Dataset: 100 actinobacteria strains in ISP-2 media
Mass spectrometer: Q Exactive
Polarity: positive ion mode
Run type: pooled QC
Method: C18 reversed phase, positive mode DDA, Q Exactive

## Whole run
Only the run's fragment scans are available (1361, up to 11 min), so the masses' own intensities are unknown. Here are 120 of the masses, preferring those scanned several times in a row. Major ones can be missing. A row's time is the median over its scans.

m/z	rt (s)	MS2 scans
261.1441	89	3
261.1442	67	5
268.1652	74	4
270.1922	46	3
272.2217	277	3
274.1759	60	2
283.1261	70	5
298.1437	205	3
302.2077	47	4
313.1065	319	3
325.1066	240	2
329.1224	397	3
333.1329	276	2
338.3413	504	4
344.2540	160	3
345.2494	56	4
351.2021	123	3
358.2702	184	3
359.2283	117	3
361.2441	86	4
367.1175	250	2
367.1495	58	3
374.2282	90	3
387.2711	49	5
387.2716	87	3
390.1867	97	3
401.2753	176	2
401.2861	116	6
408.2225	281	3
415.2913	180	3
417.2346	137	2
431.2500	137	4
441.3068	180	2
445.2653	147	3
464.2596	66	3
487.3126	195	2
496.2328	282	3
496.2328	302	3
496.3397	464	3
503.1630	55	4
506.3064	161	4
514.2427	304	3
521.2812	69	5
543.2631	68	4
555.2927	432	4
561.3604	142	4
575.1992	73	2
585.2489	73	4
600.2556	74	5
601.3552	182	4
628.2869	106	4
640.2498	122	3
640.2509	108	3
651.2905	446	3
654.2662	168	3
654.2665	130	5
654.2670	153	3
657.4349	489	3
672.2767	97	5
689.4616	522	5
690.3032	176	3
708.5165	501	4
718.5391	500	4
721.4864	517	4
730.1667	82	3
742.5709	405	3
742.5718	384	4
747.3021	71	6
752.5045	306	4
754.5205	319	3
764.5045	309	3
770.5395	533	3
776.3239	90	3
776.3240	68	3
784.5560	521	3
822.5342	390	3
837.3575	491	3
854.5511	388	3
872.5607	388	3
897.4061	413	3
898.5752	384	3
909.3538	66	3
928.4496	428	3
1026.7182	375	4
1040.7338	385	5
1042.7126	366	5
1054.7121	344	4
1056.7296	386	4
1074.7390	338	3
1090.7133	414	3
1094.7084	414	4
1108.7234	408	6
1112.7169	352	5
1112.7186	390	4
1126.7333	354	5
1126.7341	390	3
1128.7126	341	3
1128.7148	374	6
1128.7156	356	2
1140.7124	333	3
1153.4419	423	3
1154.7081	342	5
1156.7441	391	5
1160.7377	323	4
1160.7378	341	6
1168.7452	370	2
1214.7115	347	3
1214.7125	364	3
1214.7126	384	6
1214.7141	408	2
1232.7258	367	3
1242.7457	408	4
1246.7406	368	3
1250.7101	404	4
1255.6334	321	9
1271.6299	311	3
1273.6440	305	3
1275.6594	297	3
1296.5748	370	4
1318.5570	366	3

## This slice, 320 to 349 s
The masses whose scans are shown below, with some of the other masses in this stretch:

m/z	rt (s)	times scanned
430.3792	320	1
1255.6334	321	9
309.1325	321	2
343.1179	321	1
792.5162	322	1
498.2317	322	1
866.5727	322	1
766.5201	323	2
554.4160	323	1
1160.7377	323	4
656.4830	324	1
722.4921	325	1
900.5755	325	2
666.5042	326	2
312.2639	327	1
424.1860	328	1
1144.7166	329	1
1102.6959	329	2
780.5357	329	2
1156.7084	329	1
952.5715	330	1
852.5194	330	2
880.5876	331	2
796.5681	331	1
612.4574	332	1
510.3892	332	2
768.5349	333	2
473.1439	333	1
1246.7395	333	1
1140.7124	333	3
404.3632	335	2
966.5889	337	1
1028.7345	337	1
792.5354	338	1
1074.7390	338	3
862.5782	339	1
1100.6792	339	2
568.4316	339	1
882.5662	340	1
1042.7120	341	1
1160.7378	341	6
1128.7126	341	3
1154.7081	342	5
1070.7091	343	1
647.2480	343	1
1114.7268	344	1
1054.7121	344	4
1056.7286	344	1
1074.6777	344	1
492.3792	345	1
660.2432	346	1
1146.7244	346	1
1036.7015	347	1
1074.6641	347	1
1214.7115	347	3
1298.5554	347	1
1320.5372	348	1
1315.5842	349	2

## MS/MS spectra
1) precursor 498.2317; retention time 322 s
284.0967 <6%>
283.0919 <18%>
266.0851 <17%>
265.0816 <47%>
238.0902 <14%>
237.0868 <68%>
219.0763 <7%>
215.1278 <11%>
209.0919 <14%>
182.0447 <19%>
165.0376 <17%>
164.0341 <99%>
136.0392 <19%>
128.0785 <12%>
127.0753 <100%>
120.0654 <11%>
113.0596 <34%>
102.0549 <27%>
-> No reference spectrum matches. No formula scored well. Fragments with one fitting formula: 127.0753 C7H11O2+, 120.0654 C4H10NO3+, 113.0596 C6H9O2+, 102.0549 C4H8NO2+.

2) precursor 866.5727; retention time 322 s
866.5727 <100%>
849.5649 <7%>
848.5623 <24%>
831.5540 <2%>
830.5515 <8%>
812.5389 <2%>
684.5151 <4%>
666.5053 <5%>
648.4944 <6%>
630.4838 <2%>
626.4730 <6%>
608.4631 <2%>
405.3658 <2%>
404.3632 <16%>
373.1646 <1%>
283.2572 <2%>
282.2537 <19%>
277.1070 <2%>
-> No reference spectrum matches. No formula scored well. Neutral losses: H2O to 848.5623, 2 H2O to 830.5515.

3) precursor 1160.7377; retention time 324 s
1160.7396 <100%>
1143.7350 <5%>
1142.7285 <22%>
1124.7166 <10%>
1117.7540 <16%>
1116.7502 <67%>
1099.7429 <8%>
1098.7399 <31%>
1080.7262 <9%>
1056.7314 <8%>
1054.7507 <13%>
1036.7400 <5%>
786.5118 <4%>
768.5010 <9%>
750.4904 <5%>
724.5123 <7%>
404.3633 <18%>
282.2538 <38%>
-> Ion formula probably C59H106N3O19+. Another ion of the same compound would help confirm this. Confidence 0.75.
Peak assignments: 282.2538 = C16H32N3O+; 404.3633 = C25H46N3O+; 724.5123 = C39H70N3O9+; 750.4904 = C40H68N3O10+; 768.5010 = C40H70N3O11+; 786.5118 = C40H72N3O12+; 1036.7400 = C57H102N3O13+; 1054.7507 = C57H104N3O14+; 1056.7314 = C56H102N3O15+; 1098.7399 = C58H104N3O16+; 1116.7502 = C58H106N3O17+; 1124.7166 = C59H102N3O17+; 1142.7285 = C59H104N3O18+; 1160.7396 = precursor

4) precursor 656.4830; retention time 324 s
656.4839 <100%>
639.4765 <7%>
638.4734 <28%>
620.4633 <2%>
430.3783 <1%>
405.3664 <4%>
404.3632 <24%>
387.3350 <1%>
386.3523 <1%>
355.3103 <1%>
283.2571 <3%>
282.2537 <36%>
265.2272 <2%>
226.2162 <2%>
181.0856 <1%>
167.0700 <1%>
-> Ion formula probably C35H66N3O8+. Confidence 0.53.
Peak assignments: 226.2162 = C14H28NO+; 265.2272 = C16H29N2O+; 282.2537 = C16H32N3O+; 404.3632 = C25H46N3O+; 620.4633 = C35H62N3O6+; 638.4734 = C35H64N3O7+; 656.4839 = precursor

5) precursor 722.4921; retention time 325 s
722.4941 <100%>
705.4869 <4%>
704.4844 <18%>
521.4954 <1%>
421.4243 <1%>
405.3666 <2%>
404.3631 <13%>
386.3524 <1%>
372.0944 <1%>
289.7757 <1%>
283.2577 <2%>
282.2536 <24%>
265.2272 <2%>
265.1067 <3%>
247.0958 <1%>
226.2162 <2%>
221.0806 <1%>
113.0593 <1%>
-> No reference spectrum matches. Tentative formulas, best first: C37H69N3NaO9+ 0.17; C39H68N3O9+ 0.11.

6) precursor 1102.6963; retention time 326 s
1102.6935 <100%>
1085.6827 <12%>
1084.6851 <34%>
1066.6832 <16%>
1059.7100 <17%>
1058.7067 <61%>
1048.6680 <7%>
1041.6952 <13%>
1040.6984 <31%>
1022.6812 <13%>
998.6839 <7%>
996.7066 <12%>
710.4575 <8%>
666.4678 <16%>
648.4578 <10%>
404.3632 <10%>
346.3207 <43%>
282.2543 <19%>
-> Ion C56H100N3O18+, likely [M+H]+ of C56H99N3O18; structure open. This scan alone may not settle the call. Confidence 0.78.
Peak assignments: 282.2543 = C16H32N3O+; 346.3207 = C22H40N3+; 404.3632 = C25H46N3O+; 648.4578 = C36H62N3O7+; 666.4678 = C36H64N3O8+; 710.4575 = C37H64N3O10+; 996.7066 = C54H98N3O13+; 1022.6812 = C52H98N2O17+•; 1040.6984 = C55H98N3O15+; 1048.6680 = C56H94N3O15+; 1058.7067 = C55H100N3O16+; 1084.6851 = C56H98N3O17+; 1102.6935 = precursor

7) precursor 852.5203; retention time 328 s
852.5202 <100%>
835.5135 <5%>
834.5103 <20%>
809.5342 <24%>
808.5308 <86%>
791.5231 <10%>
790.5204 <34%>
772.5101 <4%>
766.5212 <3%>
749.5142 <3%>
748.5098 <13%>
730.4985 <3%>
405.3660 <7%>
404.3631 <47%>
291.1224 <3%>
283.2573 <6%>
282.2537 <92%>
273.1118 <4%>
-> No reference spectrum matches. No formula scored well. Neutral losses: H2O to 834.5103, CO2 to 808.5308.

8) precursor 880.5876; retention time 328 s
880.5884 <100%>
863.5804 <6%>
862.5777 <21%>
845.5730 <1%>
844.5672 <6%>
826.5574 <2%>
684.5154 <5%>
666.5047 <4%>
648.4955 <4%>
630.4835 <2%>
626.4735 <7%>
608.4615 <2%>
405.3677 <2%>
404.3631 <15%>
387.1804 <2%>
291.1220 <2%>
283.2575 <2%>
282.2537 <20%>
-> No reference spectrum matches. No formula scored well. Neutral losses: H2O to 862.5777, 2 H2O to 844.5672.

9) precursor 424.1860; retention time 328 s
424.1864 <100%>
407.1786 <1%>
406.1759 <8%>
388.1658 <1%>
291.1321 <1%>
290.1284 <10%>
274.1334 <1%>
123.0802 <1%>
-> Ion formula probably C23H26N3O5+. Confidence 0.66.
Peak assignments: 123.0802 = C8H11O+; 274.1334 = C18H16N3+; 290.1284 = C18H16N3O+; 388.1658 = C23H22N3O3+; 406.1759 = C23H24N3O4+; 424.1864 = precursor

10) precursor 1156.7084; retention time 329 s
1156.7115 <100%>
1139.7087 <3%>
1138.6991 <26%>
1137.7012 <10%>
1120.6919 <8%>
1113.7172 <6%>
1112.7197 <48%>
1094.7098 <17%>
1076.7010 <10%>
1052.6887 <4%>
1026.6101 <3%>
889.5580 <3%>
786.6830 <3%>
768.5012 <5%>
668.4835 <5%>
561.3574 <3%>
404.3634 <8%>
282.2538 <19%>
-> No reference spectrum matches. No formula scored well. Neutral losses: H2O to 1138.6991, CO2 to 1112.7197.

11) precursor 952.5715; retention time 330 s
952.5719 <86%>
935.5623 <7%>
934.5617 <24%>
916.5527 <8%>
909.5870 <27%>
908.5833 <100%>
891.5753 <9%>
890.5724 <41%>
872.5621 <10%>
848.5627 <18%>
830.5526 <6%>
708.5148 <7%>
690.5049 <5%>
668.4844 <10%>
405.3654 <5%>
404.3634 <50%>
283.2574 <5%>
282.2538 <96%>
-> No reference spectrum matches. No formula scored well. Neutral losses: H2O to 934.5617, CO2 to 908.5833.

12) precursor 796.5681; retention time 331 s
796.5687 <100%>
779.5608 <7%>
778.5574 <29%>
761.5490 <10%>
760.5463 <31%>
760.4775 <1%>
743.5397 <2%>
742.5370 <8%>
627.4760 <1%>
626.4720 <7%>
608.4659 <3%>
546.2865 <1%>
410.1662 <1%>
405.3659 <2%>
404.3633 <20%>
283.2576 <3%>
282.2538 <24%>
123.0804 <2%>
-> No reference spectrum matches. No formula scored well. Neutral losses: H2O to 778.5574, 2 H2O to 760.5463, 3 H2O to 742.5370. Fragments with one fitting formula: 123.0804 C8H11O+.

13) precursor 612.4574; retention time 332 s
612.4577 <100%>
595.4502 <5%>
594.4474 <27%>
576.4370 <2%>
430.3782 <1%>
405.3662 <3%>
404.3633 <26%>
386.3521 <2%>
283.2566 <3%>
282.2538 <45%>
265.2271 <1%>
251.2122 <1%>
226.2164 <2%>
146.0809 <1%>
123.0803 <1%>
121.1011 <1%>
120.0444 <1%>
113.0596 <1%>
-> Ion formula probably C33H62N3O7+. Confidence 0.71.
Peak assignments: 282.2538 = C16H32N3O+; 386.3521 = C25H44N3+; 404.3633 = C25H46N3O+; 576.4370 = C33H58N3O5+; 594.4474 = C33H60N3O6+; 612.4577 = precursor

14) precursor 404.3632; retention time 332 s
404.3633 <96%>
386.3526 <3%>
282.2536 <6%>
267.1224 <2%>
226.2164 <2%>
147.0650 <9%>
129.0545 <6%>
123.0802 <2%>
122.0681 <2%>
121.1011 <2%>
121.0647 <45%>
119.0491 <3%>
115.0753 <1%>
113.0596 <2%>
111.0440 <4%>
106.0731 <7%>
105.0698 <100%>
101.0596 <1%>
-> Ion C25H46N3O+, likely [M+H]+ of C25H45N3O; structure open. Confidence 0.76.
Peak assignments: 105.0698 = C8H9+; 121.0647 = C8H9O+; 282.2536 = C16H32N3O+; 404.3633 = precursor

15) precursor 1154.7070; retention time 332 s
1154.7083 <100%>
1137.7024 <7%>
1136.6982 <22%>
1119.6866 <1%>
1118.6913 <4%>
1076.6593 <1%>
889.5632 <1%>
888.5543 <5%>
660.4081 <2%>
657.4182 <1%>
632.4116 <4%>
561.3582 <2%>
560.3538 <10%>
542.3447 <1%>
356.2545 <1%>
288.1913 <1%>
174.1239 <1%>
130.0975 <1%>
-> Ion formula probably C63H100N3O16+. Confidence 0.54.
Peak assignments: 174.1239 = C7H16N3O2+; 288.1913 = C13H26N3O4+; 356.2545 = C18H34N3O4+; 1076.6593 = C57H94N3O16+; 1118.6913 = C63H96N3O14+; 1136.6982 = C63H98N3O15+; 1154.7083 = precursor

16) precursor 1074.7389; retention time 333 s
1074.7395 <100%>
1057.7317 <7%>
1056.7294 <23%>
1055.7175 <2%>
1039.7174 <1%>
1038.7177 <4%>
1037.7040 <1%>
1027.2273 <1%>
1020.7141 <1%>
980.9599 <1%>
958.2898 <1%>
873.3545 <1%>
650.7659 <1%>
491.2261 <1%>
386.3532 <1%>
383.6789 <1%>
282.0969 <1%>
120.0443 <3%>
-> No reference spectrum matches. No formula scored well. Neutral losses: H2O to 1056.7294, 2 H2O to 1038.7177.

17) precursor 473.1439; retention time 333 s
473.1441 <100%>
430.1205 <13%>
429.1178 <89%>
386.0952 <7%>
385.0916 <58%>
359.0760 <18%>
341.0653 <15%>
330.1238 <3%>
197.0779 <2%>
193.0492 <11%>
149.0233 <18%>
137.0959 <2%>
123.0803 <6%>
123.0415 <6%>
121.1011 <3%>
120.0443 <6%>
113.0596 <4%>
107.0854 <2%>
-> Ion formula probably C24H25O10+. Confidence 0.51.
Peak assignments: 113.0596 = C6H9O2+; 123.0803 = C8H11O+; 149.0233 = C8H5O3+; 193.0492 = C10H9O4+; 341.0653 = C18H13O7+; 359.0760 = C18H15O8+; 385.0916 = C20H17O8+; 429.1178 = C22H21O9+; 473.1441 = precursor

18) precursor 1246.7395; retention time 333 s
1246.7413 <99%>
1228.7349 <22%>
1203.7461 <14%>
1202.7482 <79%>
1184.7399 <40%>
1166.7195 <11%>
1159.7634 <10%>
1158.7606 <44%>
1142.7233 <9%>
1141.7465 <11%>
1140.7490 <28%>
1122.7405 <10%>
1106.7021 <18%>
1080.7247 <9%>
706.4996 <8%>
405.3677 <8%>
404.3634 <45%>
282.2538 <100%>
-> Ion formula probably C62H108N3O22+. Another ion of the same compound would help confirm this. Confidence 0.58.
Peak assignments: 282.2538 = C16H32N3O+; 404.3634 = C25H46N3O+; 1122.7405 = C60H104N3O16+; 1140.7490 = C60H106N3O17+; 1142.7233 = C60H104NO19+; 1158.7606 = C60H108N3O18+; 1184.7399 = C61H106N3O19+; 1202.7482 = C61H108N3O20+; 1228.7349 = C62H106N3O21+; 1246.7413 = precursor

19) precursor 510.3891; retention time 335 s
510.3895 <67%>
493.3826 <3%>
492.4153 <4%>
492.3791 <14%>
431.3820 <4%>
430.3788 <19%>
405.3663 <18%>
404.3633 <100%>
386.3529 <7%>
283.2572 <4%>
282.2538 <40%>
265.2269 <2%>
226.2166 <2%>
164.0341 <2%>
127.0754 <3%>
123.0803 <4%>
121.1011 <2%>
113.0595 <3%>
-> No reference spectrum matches. Tentative formulas, best first: C28H52N3O5+ 0.71. The first would be C28H51N3O5 as [M+H]+. If C28H52N3O5+: fragments: 492.3791 C28H50N3O4+, 430.3788 C27H48N3O+, 404.3633 C25H46N3O+, 386.3529 C25H44N3+, 282.2538 C16H32N3O+. Neutral losses: H2O to 492.3791.

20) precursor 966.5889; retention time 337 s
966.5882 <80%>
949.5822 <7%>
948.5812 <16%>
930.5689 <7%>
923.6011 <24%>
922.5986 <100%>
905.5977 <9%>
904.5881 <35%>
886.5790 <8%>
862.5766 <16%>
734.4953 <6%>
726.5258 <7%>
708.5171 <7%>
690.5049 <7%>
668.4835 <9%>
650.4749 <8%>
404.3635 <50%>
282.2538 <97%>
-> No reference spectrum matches. No formula scored well. Neutral losses: H2O to 948.5812, CO2 to 922.5986.

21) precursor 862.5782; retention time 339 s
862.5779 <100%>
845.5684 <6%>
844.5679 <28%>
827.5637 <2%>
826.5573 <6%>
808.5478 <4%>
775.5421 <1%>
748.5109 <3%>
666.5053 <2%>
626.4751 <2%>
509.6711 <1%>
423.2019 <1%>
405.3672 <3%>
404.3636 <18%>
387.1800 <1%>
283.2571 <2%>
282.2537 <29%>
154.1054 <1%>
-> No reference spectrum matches. No formula scored well. Neutral losses: H2O to 844.5679, 2 H2O to 826.5573, 3 H2O to 808.5478.

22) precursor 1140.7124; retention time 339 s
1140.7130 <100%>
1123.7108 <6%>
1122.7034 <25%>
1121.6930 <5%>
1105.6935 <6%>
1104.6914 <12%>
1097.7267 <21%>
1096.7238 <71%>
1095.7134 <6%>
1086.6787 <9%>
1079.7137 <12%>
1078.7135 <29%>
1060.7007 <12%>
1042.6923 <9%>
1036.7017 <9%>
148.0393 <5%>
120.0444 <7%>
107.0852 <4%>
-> Ion formula probably C64H102NO16+. This scan alone may not settle the call.

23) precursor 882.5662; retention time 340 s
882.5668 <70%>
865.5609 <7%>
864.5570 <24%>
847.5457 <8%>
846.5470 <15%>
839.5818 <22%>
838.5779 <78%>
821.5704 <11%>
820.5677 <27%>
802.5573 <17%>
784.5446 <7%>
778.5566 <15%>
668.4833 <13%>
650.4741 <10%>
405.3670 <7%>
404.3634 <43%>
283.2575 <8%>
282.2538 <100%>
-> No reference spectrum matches. No formula scored well. Neutral losses: H2O to 864.5570, 2 H2O to 846.5470, CO2 to 838.5779.

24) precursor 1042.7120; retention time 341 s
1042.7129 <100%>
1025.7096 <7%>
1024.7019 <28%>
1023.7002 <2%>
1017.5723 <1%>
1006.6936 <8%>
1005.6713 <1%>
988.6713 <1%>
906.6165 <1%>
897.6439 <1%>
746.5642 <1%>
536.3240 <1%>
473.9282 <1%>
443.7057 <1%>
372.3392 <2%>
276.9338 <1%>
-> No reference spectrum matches. No formula scored well. Neutral losses: H2O to 1024.7019, 2 H2O to 1006.6936.

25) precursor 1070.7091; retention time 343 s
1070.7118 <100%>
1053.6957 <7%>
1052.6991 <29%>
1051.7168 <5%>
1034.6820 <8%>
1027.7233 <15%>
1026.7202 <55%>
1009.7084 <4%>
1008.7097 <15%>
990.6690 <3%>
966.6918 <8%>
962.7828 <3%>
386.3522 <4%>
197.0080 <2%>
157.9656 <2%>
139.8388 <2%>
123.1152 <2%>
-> Ion C56H100N3O16+, likely [M+H]+ of C56H99N3O16; structure open. Confidence 0.71.
Peak assignments: 386.3522 = C25H44N3+; 990.6690 = C52H96NO16+; 1008.7097 = C55H98N3O13+; 1026.7202 = C55H100N3O14+; 1052.6991 = C56H98N3O15+; 1070.7118 = precursor

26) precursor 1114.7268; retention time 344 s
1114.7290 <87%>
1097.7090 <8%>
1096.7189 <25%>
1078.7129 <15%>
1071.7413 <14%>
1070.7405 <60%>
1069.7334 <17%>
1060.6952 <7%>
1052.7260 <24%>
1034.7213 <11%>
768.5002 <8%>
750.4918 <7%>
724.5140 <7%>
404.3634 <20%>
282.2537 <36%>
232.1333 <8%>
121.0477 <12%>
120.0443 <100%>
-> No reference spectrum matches. No formula scored well. Neutral losses: H2O to 1096.7189, CO2 to 1070.7405.

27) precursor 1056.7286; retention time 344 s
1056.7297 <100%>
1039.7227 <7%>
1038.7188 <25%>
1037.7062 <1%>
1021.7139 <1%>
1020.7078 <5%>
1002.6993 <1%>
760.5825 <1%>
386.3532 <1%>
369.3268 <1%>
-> [M+H]+ of C56H101N3O15; a weak lead is Amycin B, CNC(=N)NCCCC=CCCCC(C)CC(C)C1OC(=O)C(C)C(O)C=CC(C)C(O)CC(O)C(C)C(O)CCC(C)C(O)CC2(O)OC(CC(O)CC(O)CC(O)C(C)C(O)C=CC=CC1C)CC(O)C2O or something close to it. Confidence 0.51.
Peak assignments: 386.3532 = C25H44N3+; 1020.7078 = C56H98N3O13+; 1038.7188 = C56H100N3O14+; 1056.7297 = precursor
Ranked candidates for C56H101N3O15 [M+H]+: Amycin B, CNC(=N)NCCCC=CCCCC(C)CC(C)C1OC(=O)C(C)C(O)C=CC(C)C(O)CC(O)C(C)C(O)CCC(C)C(O)CC2(O)OC(CC(O)CC(O)CC(O)C(C)C(O)C=CC=CC1C)CC(O)C2O, p=18%; CN=C(N)NCCCC=CCCCC(C)CC(C)C1OC(=O)C(C)C(O)C=CC(C)C(O)C(C)C(O)C(C)C(O)CCCC(O)CC2(O)OC(CC(O)CC(O)CC(O)C(C)C(O)C=CC=CC1C)CC(O)C2O, p=4%; other, p=78%

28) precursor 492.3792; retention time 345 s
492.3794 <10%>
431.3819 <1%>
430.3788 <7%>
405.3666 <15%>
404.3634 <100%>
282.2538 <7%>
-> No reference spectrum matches. Tentative formulas, best first: C28H50N3O4+ 0.66. The first would be C28H49N3O4 as [M+H]+. If C28H50N3O4+: fragment formulas: 430.3788 C27H48N3O+, 404.3634 C25H46N3O+, 282.2538 C16H32N3O+.

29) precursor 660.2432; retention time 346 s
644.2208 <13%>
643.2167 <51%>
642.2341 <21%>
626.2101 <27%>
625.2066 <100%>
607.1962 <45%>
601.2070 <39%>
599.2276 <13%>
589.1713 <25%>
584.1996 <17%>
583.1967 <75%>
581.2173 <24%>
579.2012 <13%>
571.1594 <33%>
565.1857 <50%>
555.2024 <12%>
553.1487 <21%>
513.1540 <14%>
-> Ion formula probably C36H38NO11+. Confidence 0.81.
Peak assignments: 513.1540 = C30H25O8+; 555.2024 = C33H31O8+; 565.1857 = C34H29O8+; 571.1594 = C32H27O10+; 579.2012 = C35H31O8+; 581.2173 = C35H33O8+; 583.1967 = C34H31O9+; 589.1713 = C32H29O11+; 599.2276 = C35H35O9+; 601.2070 = C34H33O10+; 607.1962 = C36H31O9+; 625.2066 = C36H33O10+; 642.2341 = C36H36NO10+; 643.2167 = C36H35O11+

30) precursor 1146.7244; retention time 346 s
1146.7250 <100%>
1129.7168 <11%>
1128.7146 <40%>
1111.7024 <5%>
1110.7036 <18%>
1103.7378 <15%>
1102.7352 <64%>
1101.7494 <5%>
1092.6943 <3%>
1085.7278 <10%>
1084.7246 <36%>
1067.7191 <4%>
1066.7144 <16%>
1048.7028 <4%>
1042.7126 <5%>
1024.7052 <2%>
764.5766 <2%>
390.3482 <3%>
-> Ion formula probably C58H104N3O19+. Another ion of the same compound would help confirm this. Confidence 0.56.
Peak assignments: 390.3482 = C24H44N3O+; 1042.7126 = C55H100N3O15+; 1048.7028 = C57H98N3O14+; 1066.7144 = C57H100N3O15+; 1084.7246 = C57H102N3O16+; 1092.6943 = C58H98N3O16+; 1102.7352 = C57H104N3O17+; 1110.7036 = C58H100N3O17+; 1128.7146 = C58H102N3O18+; 1146.7250 = precursor

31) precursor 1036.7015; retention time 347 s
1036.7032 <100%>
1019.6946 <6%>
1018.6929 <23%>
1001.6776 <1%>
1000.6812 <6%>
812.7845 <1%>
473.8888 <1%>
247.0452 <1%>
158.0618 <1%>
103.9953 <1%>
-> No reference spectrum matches. No formula scored well. Neutral losses: H2O to 1018.6929, 2 H2O to 1000.6812.

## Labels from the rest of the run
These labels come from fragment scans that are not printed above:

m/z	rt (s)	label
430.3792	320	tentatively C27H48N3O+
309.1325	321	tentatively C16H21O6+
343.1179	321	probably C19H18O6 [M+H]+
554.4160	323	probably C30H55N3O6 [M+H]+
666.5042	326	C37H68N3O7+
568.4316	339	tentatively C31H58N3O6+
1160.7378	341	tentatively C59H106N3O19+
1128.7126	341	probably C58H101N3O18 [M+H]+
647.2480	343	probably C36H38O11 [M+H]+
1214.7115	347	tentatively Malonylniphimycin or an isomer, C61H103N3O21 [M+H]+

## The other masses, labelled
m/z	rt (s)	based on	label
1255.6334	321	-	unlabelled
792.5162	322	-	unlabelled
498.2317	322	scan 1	unlabelled
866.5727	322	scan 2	unlabelled
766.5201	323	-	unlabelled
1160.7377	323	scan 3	tentatively C59H106N3O19+
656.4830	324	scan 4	tentatively C35H66N3O8+
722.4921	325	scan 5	unlabelled
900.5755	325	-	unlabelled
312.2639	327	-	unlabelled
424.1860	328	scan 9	tentatively C23H26N3O5+
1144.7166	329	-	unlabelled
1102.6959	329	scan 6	probably C56H99N3O18 [M+H]+
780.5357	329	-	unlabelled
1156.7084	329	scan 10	unlabelled
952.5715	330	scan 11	unlabelled
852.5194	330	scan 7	unlabelled
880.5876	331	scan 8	unlabelled
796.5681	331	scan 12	unlabelled
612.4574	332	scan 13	tentatively C33H62N3O7+
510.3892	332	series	likely a PEG-type polymer or detergent, one of a series 44.026 Da apart in neutral mass
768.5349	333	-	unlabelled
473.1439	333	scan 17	tentatively C24H25O10+
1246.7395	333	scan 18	tentatively C62H108N3O22+
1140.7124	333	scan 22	tentatively C64H102NO16+
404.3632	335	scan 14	probably C25H45N3O [M+H]+
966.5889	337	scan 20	unlabelled
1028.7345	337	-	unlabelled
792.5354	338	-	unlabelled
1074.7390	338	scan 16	unlabelled
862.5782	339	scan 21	unlabelled
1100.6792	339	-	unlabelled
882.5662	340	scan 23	unlabelled
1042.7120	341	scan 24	unlabelled
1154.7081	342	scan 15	tentatively C63H100N3O16+
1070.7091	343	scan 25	probably C56H99N3O16 [M+H]+
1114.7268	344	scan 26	unlabelled
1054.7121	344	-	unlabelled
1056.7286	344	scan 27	tentatively Amycin B or an isomer, C56H101N3O15 [M+H]+
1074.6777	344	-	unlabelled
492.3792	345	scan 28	unlabelled
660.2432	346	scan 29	tentatively C36H38NO11+
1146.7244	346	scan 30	tentatively C58H104N3O19+
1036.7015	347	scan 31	unlabelled
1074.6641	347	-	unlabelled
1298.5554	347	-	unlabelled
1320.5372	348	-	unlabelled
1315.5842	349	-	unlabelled